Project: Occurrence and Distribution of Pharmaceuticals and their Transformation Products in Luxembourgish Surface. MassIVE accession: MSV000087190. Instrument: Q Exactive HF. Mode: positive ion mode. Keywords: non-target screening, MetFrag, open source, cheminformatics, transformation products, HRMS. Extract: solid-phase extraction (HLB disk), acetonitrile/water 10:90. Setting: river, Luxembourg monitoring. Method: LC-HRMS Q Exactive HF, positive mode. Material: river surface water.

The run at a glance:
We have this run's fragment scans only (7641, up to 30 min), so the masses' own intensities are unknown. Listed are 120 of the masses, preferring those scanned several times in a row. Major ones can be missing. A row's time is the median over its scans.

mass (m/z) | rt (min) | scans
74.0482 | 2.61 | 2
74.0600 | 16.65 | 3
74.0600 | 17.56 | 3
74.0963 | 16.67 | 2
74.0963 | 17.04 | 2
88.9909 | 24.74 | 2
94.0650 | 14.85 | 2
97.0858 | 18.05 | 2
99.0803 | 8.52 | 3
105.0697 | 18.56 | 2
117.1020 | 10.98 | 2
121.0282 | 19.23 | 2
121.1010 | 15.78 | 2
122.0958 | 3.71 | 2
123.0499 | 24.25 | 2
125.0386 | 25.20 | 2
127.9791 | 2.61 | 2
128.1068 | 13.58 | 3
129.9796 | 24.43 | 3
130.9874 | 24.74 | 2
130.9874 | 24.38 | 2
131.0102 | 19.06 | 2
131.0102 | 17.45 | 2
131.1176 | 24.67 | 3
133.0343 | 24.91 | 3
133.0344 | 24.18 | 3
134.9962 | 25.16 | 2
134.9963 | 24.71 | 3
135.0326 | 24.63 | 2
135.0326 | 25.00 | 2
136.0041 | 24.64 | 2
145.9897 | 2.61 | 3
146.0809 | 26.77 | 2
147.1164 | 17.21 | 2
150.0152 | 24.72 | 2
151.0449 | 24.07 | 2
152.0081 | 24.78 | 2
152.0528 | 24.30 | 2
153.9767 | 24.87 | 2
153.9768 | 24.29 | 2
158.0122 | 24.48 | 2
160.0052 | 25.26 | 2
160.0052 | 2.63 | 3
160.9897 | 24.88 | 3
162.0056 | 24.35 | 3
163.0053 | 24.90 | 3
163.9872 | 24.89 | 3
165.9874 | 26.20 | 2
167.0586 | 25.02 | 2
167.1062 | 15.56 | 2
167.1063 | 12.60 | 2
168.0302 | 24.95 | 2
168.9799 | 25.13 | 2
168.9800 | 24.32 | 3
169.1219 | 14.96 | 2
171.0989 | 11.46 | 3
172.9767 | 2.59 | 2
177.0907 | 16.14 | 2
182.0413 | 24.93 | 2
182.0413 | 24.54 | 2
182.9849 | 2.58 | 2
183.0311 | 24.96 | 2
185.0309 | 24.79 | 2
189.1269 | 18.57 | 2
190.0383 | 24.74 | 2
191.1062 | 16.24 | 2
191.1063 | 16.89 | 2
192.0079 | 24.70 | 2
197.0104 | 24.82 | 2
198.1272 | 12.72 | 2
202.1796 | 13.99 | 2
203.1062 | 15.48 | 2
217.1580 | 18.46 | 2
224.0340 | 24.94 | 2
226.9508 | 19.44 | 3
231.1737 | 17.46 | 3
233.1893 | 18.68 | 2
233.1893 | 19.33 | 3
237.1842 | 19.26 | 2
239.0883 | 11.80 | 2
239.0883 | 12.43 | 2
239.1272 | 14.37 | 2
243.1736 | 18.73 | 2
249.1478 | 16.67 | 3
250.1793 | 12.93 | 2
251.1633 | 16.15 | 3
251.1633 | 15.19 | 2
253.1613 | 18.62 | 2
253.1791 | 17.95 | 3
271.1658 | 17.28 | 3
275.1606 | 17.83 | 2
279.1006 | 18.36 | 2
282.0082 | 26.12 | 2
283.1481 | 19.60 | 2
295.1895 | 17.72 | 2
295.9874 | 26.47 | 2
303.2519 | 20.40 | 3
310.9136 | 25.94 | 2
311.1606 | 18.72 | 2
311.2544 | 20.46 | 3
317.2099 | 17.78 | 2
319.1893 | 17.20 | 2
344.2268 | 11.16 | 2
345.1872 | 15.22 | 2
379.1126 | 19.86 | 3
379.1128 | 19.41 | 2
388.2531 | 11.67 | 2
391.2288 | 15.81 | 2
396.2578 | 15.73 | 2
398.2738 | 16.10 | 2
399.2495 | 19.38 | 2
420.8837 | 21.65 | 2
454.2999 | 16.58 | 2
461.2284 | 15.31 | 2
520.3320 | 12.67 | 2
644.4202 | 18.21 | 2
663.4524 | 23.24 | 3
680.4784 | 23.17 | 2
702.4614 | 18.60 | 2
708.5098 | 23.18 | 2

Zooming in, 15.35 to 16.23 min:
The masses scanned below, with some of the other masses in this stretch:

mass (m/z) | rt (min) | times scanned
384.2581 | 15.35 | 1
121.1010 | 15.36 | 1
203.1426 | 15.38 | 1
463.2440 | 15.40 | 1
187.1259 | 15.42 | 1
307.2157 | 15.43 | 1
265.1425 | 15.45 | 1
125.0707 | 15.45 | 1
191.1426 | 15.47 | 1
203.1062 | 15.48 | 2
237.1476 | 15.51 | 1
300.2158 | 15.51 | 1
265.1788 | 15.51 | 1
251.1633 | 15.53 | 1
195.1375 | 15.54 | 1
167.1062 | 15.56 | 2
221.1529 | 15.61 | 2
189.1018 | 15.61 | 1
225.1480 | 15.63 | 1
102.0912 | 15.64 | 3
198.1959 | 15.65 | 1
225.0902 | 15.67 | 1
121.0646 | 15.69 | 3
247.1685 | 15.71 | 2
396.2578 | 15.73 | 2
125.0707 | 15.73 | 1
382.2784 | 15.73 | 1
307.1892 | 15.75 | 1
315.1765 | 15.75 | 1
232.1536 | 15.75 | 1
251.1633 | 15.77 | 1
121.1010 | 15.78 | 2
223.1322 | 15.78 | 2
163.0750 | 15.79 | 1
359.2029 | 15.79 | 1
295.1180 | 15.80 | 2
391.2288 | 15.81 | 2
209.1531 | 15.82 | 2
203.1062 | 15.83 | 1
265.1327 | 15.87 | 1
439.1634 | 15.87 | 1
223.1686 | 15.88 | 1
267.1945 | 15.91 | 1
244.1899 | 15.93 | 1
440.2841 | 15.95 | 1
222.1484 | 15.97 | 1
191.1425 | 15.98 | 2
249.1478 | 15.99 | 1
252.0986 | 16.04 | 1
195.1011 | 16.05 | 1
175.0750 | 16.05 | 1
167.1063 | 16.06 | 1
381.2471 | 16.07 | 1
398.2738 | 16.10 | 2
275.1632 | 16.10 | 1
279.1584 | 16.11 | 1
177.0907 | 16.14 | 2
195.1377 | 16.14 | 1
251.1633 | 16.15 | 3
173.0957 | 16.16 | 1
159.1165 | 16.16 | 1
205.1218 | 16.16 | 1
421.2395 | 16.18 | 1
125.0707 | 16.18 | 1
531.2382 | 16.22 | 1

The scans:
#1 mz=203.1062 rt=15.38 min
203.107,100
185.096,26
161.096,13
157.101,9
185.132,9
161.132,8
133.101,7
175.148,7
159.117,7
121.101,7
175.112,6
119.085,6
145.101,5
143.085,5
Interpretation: The ion is C13H15O2+. (p = 0.98).
Peak assignments:
- m/z 203.107 precursor
- m/z 185.096 C13H13O+ (loss of H2O)
- m/z 175.112 C12H15O+ (loss of CO)
- m/z 161.096 C11H13O+ (loss of C2H2O)
- m/z 159.117 C12H15+ (loss of CO2)
- m/z 157.101 C12H13+ (loss of CH2O2)
- m/z 145.101 C11H13+ (loss of C2H2O2)
- m/z 143.085 C11H11+ (loss of C2H4O2)
- m/z 133.101 C10H13+ (loss of C3H2O2)
- m/z 121.101 C9H13+ (loss of C4H2O2)
- m/z 119.085 C9H11+ (loss of C4H4O2)

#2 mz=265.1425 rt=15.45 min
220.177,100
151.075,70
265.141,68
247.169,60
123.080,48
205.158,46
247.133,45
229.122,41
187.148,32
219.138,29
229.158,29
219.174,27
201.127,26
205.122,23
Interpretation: The ion is C15H21O4+. (p = 0.99).
Peak assignments:
- m/z 265.141 precursor
- m/z 247.133 C15H19O3+ (loss of H2O)
- m/z 229.122 C15H17O2+ (loss of 2 H2O)
- m/z 219.138 C14H19O2+ (loss of CH2O2)
- m/z 205.122 C13H17O2+ (loss of C2H4O2)
- m/z 201.127 C14H17O+ (loss of CH2O2 + H2O)
- m/z 187.148 C14H19+ (loss of CH2O4)
- m/z 151.075 C9H11O2+
- m/z 123.080 C8H11O+

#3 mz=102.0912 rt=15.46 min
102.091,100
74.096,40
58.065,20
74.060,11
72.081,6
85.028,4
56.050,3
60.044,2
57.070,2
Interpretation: The ion is C5H12NO+. (p = 1.00).
Peak assignments:
- m/z 102.091 precursor
- m/z 74.096 C4H12N+ (loss of CO)
- m/z 74.060 C3H8NO+ (loss of C2H4)
- m/z 72.081 C4H10N+ (loss of CH2O)
- m/z 60.044 C2H6NO+ (loss of C3H6)
- m/z 58.065 C3H8N+ (loss of C2H4O)
- m/z 57.070 C4H9+ (loss of CH3NO)
- m/z 56.050 C3H6N+ (loss of C2H6O)

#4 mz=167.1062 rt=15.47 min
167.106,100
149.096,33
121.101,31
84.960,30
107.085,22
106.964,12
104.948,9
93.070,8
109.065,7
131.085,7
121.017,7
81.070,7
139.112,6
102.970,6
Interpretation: The ion is C10H15O2+. (p = 1.00).
Peak assignments:
- m/z 167.106 precursor
- m/z 149.096 C10H13O+ (loss of H2O)
- m/z 139.112 C9H15O+ (loss of CO)
- m/z 131.085 C10H11+ (loss of 2 H2O)
- m/z 121.101 C9H13+ (loss of CH2O2)
- m/z 109.065 C7H9O+ (loss of C3H6O)
- m/z 107.085 C8H11+ (loss of C2H4O2)
- m/z 93.070 C7H9+ (loss of C3H6O2)
- m/z 81.070 C6H9+ (loss of C4H6O2)

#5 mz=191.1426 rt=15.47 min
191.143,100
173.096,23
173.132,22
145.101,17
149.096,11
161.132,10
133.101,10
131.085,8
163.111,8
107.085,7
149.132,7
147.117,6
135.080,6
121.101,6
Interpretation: The ion is C13H19O+. (p = 1.00).
Peak assignments:
- m/z 191.143 precursor
- m/z 173.132 C13H17+ (loss of H2O)
- m/z 163.111 C11H15O+ (loss of C2H4)
- m/z 161.132 C12H17+ (loss of CH2O)
- m/z 149.132 C11H17+ (loss of C2H2O)
- m/z 149.096 C10H13O+ (loss of C3H6)
- m/z 147.117 C11H15+ (loss of C2H4O)
- m/z 145.101 C11H13+ (loss of C2H6O)
- m/z 135.080 C9H11O+ (loss of C4H8)
- m/z 133.101 C10H13+ (loss of C3H6O)
- m/z 131.085 C10H11+ (loss of C3H8O)
- m/z 121.101 C9H13+ (loss of C4H6O)
- m/z 107.085 C8H11+ (loss of C5H8O)

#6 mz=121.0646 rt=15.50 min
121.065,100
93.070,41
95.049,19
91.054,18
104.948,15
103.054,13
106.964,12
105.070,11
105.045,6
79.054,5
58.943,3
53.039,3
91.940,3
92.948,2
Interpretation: The ion is C8H9O+. (p = 1.00).
Peak assignments:
- m/z 121.065 precursor
- m/z 103.054 C8H7+ (loss of H2O)
- m/z 95.049 C6H7O+ (loss of C2H2)
- m/z 93.070 C7H9+ (loss of CO)
- m/z 91.054 C7H7+ (loss of CH2O)
- m/z 79.054 C6H7+ (loss of C2H2O)
- m/z 53.039 C4H5+ (loss of C4H4O)

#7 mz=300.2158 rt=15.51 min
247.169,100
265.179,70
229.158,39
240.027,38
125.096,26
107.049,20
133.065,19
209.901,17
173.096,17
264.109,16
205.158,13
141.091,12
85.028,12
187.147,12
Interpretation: C16H30NO4+; most likely C16H26O4 as [M+NH4]+. No structure assigned. (p = 0.83).
Peak assignments:
- m/z 265.179 C16H25O3+ (loss of H2O + NH3)
- m/z 247.169 C16H23O2+ (loss of 2 H2O + NH3)
- m/z 229.158 C16H21O+
- m/z 205.158 C14H21O+
- m/z 187.147 C14H19+
- m/z 141.091 C8H13O2+
- m/z 133.065 C9H9O+
- m/z 125.096 C8H13O+
- m/z 107.049 C7H7O+
- m/z 85.028 C4H5O2+

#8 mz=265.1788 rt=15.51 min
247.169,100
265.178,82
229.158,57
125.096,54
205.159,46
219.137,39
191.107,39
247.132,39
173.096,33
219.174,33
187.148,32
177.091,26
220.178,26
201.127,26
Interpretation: The ion is C16H25O3+. (p = 1.00).
Peak assignments:
- m/z 265.178 precursor
- m/z 247.169 C16H23O2+ (loss of H2O)
- m/z 229.158 C16H21O+ (loss of 2 H2O)
- m/z 219.174 C15H23O+ (loss of CH2O2)
- m/z 219.137 C14H19O2+ (loss of C2H6O)
- m/z 205.159 C14H21O+ (loss of C2H4O2)
- m/z 201.127 C14H17O+
- m/z 191.107 C12H15O2+ (loss of C4H10O)
- m/z 187.148 C14H19+ (loss of C2H6O3)
- m/z 177.091 C11H13O2+ (loss of C5H12O)
- m/z 125.096 C8H13O+

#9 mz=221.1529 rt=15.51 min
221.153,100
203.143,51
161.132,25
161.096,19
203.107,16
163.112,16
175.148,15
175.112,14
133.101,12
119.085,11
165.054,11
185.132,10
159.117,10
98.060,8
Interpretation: The ion is C14H21O2+. (p = 0.99).
Peak assignments:
- m/z 221.153 precursor
- m/z 203.143 C14H19O+ (loss of H2O)
- m/z 185.132 C14H17+ (loss of 2 H2O)
- m/z 175.148 C13H19+ (loss of CH2O2)
- m/z 175.112 C12H15O+ (loss of C2H6O)
- m/z 163.112 C11H15O+ (loss of C3H6O)
- m/z 161.132 C12H17+ (loss of C2H4O2)
- m/z 161.096 C11H13O+ (loss of C3H8O)
- m/z 159.117 C12H15+ (loss of C2H6O2)
- m/z 133.101 C10H13+ (loss of C4H8O2)
- m/z 119.085 C9H11+

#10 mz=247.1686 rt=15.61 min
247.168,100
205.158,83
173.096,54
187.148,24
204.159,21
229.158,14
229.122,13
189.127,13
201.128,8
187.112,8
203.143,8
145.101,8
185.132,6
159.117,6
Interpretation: The ion is C16H23O2+. (p = 1.00).
Peak assignments:
- m/z 247.168 precursor
- m/z 229.158 C16H21O+ (loss of H2O)
- m/z 205.158 C14H21O+ (loss of C2H2O)
- m/z 203.143 C14H19O+ (loss of C2H4O)
- m/z 201.128 C14H17O+ (loss of C2H6O)
- m/z 189.127 C13H17O+ (loss of C3H6O)
- m/z 187.148 C14H19+ (loss of C2H4O2)
- m/z 187.112 C13H15O+ (loss of C3H8O)
- m/z 185.132 C14H17+ (loss of C2H6O2)
- m/z 173.096 C12H13O+ (loss of C4H10O)
- m/z 159.117 C12H15+ (loss of C4H8O2)
- m/z 145.101 C11H13+

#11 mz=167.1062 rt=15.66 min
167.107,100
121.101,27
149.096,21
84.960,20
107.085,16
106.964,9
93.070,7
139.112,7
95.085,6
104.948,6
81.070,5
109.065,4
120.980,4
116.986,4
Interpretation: The ion is C10H15O2+. (p = 1.00).
Peak assignments:
- m/z 167.107 precursor
- m/z 149.096 C10H13O+ (loss of H2O)
- m/z 139.112 C9H15O+ (loss of CO)
- m/z 121.101 C9H13+ (loss of CH2O2)
- m/z 109.065 C7H9O+ (loss of C3H6O)
- m/z 107.085 C8H11+ (loss of C2H4O2)
- m/z 95.085 C7H11+ (loss of C3H4O2)
- m/z 93.070 C7H9+ (loss of C3H6O2)
- m/z 81.070 C6H9+ (loss of C4H6O2)

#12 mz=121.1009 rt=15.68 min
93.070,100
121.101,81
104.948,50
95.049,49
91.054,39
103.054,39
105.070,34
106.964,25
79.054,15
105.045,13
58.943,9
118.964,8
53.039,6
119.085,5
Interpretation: The ion is C9H13+. (p = 1.00).
Peak assignments:
- m/z 121.101 precursor
- m/z 105.070 C8H9+ (loss of CH4)
- m/z 93.070 C7H9+ (loss of C2H4)
- m/z 91.054 C7H7+ (loss of C2H6)
- m/z 79.054 C6H7+ (loss of C3H6)
- m/z 53.039 C4H5+ (loss of C5H8)

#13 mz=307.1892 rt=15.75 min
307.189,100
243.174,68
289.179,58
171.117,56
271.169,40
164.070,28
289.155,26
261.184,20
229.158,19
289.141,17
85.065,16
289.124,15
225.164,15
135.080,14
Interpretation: The ion is C18H27O4+. (p = 0.99).
Peak assignments:
- m/z 307.189 precursor
- m/z 289.179 C18H25O3+ (loss of H2O)
- m/z 271.169 C18H23O2+ (loss of 2 H2O)
- m/z 261.184 C17H25O2+ (loss of CH2O2)
- m/z 243.174 C17H23O+ (loss of CH2O2 + H2O)
- m/z 229.158 C16H21O+ (loss of C2H6O3)
- m/z 225.164 C17H21+
- m/z 171.117 C13H15+
- m/z 135.080 C9H11O+
- m/z 85.065 C5H9O+

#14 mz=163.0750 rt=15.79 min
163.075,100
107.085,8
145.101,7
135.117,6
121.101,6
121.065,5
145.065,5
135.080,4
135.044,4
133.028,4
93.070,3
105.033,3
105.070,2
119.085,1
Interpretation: The ion is C10H11O2+. (p = 1.00).
Peak assignments:
- m/z 163.075 precursor
- m/z 145.065 C10H9O+ (loss of H2O)
- m/z 135.080 C9H11O+ (loss of CO)
- m/z 135.044 C8H7O2+ (loss of C2H4)
- m/z 133.028 C8H5O2+ (loss of C2H6)
- m/z 121.065 C8H9O+ (loss of C2H2O)
- m/z 119.085 C9H11+ (loss of CO2)
- m/z 107.085 C8H11+ (loss of C2O2)
- m/z 105.070 C8H9+ (loss of C2H2O2)
- m/z 105.033 C7H5O+ (loss of C3H6O)
- m/z 93.070 C7H9+ (loss of C3H2O2)

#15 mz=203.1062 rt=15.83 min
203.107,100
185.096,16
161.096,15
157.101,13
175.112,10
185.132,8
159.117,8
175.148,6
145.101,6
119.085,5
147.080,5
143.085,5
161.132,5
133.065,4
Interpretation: The ion is C13H15O2+. (p = 0.98).
Peak assignments:
- m/z 203.107 precursor
- m/z 185.096 C13H13O+ (loss of H2O)
- m/z 175.112 C12H15O+ (loss of CO)
- m/z 161.096 C11H13O+ (loss of C2H2O)
- m/z 159.117 C12H15+ (loss of CO2)
- m/z 157.101 C12H13+ (loss of CH2O2)
- m/z 147.080 C10H11O+ (loss of C3H4O)
- m/z 145.101 C11H13+ (loss of C2H2O2)
- m/z 143.085 C11H11+ (loss of C2H4O2)
- m/z 133.065 C9H9O+ (loss of C4H6O)
- m/z 119.085 C9H11+ (loss of C4H4O2)

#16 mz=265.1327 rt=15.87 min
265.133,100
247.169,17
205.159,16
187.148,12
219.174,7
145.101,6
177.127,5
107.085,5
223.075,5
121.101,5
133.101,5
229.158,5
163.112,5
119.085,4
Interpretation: By mass alone: 145.101 C11H13+, 133.101 C10H13+, 121.101 C9H13+, 119.085 C9H11+, 107.085 C8H11+. No confident formula. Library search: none.

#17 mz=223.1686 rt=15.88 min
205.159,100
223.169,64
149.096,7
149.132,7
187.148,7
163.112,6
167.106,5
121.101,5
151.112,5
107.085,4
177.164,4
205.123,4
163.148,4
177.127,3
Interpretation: C14H23O2+; most likely C14H22O2 as [M+H]+. No structure assigned. (p = 0.83).
Peak assignments:
- m/z 223.169 precursor
- m/z 205.159 C14H21O+ (loss of H2O)
- m/z 187.148 C14H19+ (loss of 2 H2O)
- m/z 167.106 C10H15O2+ (loss of C4H8)
- m/z 163.112 C11H15O+ (loss of C3H8O)
- m/z 151.112 C10H15O+ (loss of C4H8O)
- m/z 149.132 C11H17+ (loss of C3H6O2)
- m/z 149.096 C10H13O+ (loss of C4H10O)
- m/z 121.101 C9H13+

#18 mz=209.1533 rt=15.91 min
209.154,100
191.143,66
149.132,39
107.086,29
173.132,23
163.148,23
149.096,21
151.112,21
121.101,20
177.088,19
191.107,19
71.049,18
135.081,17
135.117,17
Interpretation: The ion is C13H21O2+. (p = 1.00).
Ranked candidates for C13H20O2 [M+H]+:
- CC(=O)C=CC12OC1(C)CCCC2(C)C: 0.11
- 3,3,5-trimethyl-4-[(E)-3-oxobut-1-enyl]cyclohexan-1-one, CC(=O)C=CC1C(C)CC(=O)CC1(C)C: 0.03
- something else: 0.86
Peak assignments:
- m/z 209.154 precursor
- m/z 191.143 C13H19O+ (loss of H2O)
- m/z 173.132 C13H17+ (loss of 2 H2O)
- m/z 163.148 C12H19+ (loss of CH2O2)
- m/z 151.112 C10H15O+ (loss of C3H6O)
- m/z 149.132 C11H17+ (loss of C2H4O2)
- m/z 149.096 C10H13O+ (loss of C3H8O)
- m/z 135.117 C10H15+ (loss of C3H6O2)
- m/z 135.081 C9H11O+ (loss of C4H10O)
- m/z 121.101 C9H13+ (loss of C4H8O2)
- m/z 107.086 C8H11+
- m/z 71.049 C4H7O+

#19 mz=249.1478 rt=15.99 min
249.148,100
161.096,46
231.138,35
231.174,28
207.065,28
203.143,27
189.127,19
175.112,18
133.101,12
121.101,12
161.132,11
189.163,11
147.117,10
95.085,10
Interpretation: The ion is C15H21O3+. (p = 1.00).
Peak assignments:
- m/z 249.148 precursor
- m/z 231.138 C15H19O2+ (loss of H2O)
- m/z 203.143 C14H19O+ (loss of CH2O2)
- m/z 189.127 C13H17O+ (loss of C2H4O2)
- m/z 175.112 C12H15O+ (loss of C3H6O2)
- m/z 161.132 C12H17+ (loss of C3H4O3)
- m/z 161.096 C11H13O+ (loss of C4H8O2)
- m/z 147.117 C11H15+
- m/z 133.101 C10H13+
- m/z 121.101 C9H13+
- m/z 95.085 C7H11+

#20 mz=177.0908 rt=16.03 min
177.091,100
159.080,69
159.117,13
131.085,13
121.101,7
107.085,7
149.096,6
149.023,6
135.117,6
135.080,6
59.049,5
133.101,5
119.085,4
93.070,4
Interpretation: The ion is C11H13O2+. (p = 1.00).
Peak assignments:
- m/z 177.091 precursor
- m/z 159.080 C11H11O+ (loss of H2O)
- m/z 149.096 C10H13O+ (loss of CO)
- m/z 135.080 C9H11O+ (loss of C2H2O)
- m/z 133.101 C10H13+ (loss of CO2)
- m/z 131.085 C10H11+ (loss of CH2O2)
- m/z 121.101 C9H13+ (loss of C2O2)
- m/z 119.085 C9H11+ (loss of C2H2O2)
- m/z 107.085 C8H11+ (loss of C3H2O2)
- m/z 93.070 C7H9+ (loss of C4H4O2)
- m/z 59.049 C3H7O+

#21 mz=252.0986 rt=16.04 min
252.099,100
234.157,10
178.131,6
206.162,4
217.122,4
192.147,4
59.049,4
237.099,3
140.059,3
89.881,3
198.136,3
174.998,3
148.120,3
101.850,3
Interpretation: The ion is C14H15NNaO2+. Another ion of the same compound would help confirm this.

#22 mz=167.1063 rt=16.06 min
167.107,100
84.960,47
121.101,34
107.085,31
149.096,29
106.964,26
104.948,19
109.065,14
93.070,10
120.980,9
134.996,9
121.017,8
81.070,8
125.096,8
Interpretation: The ion is C10H15O2+. (p = 1.00).
Peak assignments:
- m/z 167.107 precursor
- m/z 149.096 C10H13O+ (loss of H2O)
- m/z 125.096 C8H13O+ (loss of C2H2O)
- m/z 121.101 C9H13+ (loss of CH2O2)
- m/z 109.065 C7H9O+ (loss of C3H6O)
- m/z 107.085 C8H11+ (loss of C2H4O2)
- m/z 93.070 C7H9+ (loss of C3H6O2)
- m/z 81.070 C6H9+ (loss of C4H6O2)

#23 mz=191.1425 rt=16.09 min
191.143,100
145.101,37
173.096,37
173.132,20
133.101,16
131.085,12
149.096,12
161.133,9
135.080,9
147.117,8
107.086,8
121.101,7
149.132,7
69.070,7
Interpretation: The ion is C13H19O+. (p = 1.00).
Peak assignments:
- m/z 191.143 precursor
- m/z 173.132 C13H17+ (loss of H2O)
- m/z 161.133 C12H17+ (loss of CH2O)
- m/z 149.132 C11H17+ (loss of C2H2O)
- m/z 149.096 C10H13O+ (loss of C3H6)
- m/z 147.117 C11H15+ (loss of C2H4O)
- m/z 145.101 C11H13+ (loss of C2H6O)
- m/z 135.080 C9H11O+ (loss of C4H8)
- m/z 133.101 C10H13+ (loss of C3H6O)
- m/z 131.085 C10H11+ (loss of C3H8O)
- m/z 121.101 C9H13+ (loss of C4H6O)
- m/z 107.086 C8H11+ (loss of C5H8O)
- m/z 69.070 C5H9+

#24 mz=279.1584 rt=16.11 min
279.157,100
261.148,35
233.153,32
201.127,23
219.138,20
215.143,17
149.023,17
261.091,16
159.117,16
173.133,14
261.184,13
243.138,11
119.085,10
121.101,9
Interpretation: C16H23O4+; most likely C16H22O4 as [M+H]+. No structure assigned. (p = 0.86).
Peak assignments:
- m/z 279.157 precursor
- m/z 261.148 C16H21O3+ (loss of H2O)
- m/z 243.138 C16H19O2+ (loss of 2 H2O)
- m/z 233.153 C15H21O2+ (loss of CH2O2)
- m/z 219.138 C14H19O2+ (loss of C2H4O2)
- m/z 215.143 C15H19O+ (loss of CH2O2 + H2O)
- m/z 201.127 C14H17O+ (loss of C2H6O3)
- m/z 173.133 C13H17+
- m/z 159.117 C12H15+
- m/z 149.023 C8H5O3+
- m/z 121.101 C9H13+
- m/z 119.085 C9H11+

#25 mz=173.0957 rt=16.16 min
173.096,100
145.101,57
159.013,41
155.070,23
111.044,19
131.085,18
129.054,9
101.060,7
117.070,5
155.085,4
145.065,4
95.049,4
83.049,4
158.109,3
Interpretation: Tentative composition C12H13O+.

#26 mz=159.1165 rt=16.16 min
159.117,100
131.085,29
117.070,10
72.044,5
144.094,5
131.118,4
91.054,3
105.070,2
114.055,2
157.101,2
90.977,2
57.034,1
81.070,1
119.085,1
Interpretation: The ion is C12H15+. (p = 1.00).
Peak assignments:
- m/z 159.117 precursor
- m/z 144.094 C11H12+•
- m/z 131.085 C10H11+ (loss of C2H4)
- m/z 119.085 C9H11+ (loss of C3H4)
- m/z 117.070 C9H9+ (loss of C3H6)
- m/z 105.070 C8H9+ (loss of C4H6)
- m/z 91.054 C7H7+ (loss of C5H8)
- m/z 81.070 C6H9+ (loss of C6H6)

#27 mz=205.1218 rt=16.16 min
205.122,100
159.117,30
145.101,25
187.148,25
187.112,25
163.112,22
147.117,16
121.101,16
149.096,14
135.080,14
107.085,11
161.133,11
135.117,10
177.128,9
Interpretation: The ion is C13H17O2+. (p = 0.99).
Peak assignments:
- m/z 205.122 precursor
- m/z 187.112 C13H15O+ (loss of H2O)
- m/z 177.128 C12H17O+ (loss of CO)
- m/z 163.112 C11H15O+ (loss of C2H2O)
- m/z 161.133 C12H17+ (loss of CO2)
- m/z 159.117 C12H15+ (loss of CH2O2)
- m/z 149.096 C10H13O+ (loss of C3H4O)
- m/z 147.117 C11H15+ (loss of C2H2O2)
- m/z 145.101 C11H13+ (loss of C2H4O2)
- m/z 135.117 C10H15+ (loss of C3H2O2)
- m/z 135.080 C9H11O+ (loss of C4H6O)
- m/z 121.101 C9H13+ (loss of C4H4O2)
- m/z 107.085 C8H11+ (loss of C5H6O2)

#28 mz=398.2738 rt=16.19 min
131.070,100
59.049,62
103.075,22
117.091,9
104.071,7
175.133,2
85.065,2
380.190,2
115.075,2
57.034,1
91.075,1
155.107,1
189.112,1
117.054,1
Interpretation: C18H40NO8+; most likely C18H36O8 as [M+NH4]+. No structure assigned. (p = 0.99). Class: Organooxygen compounds.
Ranked candidates for C18H36O8 [M+NH4]+:
- CC(O)COC(C)COC(C)COC(C)COC(C)COC(C)C(=O)O (in silico): 0.20
- CC(O)COC(C)COC(C)COC(C)C(=O)OC(C)COC(C)CO: 0.03
- something else: 0.77
Peak assignments:
- m/z 131.070 C6H11O3+
- m/z 117.091 C6H13O2+
- m/z 103.075 C5H11O2+
- m/z 59.049 C3H7O+

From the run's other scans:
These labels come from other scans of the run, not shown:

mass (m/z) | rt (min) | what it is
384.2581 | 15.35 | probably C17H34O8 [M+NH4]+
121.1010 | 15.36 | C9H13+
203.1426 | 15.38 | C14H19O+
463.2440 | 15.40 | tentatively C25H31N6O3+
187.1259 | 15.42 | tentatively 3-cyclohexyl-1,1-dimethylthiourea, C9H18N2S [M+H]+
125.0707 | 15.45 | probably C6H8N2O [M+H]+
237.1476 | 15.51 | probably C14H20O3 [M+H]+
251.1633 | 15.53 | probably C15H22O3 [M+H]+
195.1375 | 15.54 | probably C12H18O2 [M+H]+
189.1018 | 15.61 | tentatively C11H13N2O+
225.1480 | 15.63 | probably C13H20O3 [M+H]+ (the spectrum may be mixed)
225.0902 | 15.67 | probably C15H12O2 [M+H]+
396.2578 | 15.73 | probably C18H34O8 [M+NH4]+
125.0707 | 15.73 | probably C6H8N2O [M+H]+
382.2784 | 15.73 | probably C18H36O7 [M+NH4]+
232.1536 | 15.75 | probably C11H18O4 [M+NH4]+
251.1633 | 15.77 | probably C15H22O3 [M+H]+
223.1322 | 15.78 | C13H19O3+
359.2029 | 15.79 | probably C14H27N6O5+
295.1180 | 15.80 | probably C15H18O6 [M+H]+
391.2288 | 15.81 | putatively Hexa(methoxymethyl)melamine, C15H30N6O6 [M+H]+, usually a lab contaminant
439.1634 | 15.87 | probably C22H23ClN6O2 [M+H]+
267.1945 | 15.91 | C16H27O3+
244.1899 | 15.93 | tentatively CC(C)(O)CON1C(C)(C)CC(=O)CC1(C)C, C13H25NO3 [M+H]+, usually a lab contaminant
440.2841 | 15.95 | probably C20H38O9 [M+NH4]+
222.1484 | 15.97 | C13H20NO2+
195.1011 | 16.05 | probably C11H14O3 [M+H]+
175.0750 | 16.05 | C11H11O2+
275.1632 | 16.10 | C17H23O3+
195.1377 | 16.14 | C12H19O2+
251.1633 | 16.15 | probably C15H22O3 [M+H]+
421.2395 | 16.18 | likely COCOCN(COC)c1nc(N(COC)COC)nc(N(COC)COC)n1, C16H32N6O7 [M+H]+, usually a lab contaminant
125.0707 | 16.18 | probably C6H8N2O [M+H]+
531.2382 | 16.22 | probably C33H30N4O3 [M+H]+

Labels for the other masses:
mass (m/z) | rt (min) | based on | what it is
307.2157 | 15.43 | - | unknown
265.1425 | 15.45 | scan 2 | C15H21O4+
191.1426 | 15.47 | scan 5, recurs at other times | C13H19O+ (perhaps background, or a peak's tail)
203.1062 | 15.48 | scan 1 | C13H15O2+
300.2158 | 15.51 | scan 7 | probably C16H26O4 [M+NH4]+
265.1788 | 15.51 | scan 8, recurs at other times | C16H25O3+ (perhaps background, or a peak's tail)
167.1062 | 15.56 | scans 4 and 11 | C10H15O2+
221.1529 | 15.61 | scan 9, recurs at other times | C14H21O2+ (perhaps background, or a peak's tail)
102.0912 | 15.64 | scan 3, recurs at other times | C5H12NO+ (perhaps background, or a peak's tail)
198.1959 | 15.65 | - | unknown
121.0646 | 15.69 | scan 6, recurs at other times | C8H9O+ (perhaps background, or a peak's tail)
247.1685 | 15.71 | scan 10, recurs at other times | C16H23O2+ (perhaps background, or a peak's tail)
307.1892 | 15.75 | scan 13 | C18H27O4+
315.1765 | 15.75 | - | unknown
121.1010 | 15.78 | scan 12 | C9H13+
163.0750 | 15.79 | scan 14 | C10H11O2+
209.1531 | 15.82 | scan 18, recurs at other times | C13H21O2+ (perhaps background, or a peak's tail)
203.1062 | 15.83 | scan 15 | C13H15O2+
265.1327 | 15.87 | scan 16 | unknown
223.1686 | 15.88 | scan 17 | probably C14H22O2 [M+H]+
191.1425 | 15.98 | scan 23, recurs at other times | C13H19O+ (perhaps background, or a peak's tail)
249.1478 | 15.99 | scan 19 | C15H21O3+
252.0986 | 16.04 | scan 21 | probably C14H15NNaO2+
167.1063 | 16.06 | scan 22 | C10H15O2+
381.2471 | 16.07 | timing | probably [M+H]+ of the molecule that gives 398.2738 (C18H36O8)
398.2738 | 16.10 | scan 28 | probably C18H36O8 [M+NH4]+
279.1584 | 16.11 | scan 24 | probably C16H22O4 [M+H]+
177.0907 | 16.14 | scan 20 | C11H13O2+
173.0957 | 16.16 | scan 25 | tentatively C12H13O+
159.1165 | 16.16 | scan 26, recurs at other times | C12H15+ (perhaps background, or a peak's tail)
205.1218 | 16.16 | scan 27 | C13H17O2+

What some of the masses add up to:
- At 16.10 min, 2 masses probably come from one molecule, C18H36O8: 398.2738 [M+NH4]+ and 381.2471 [M+H]+.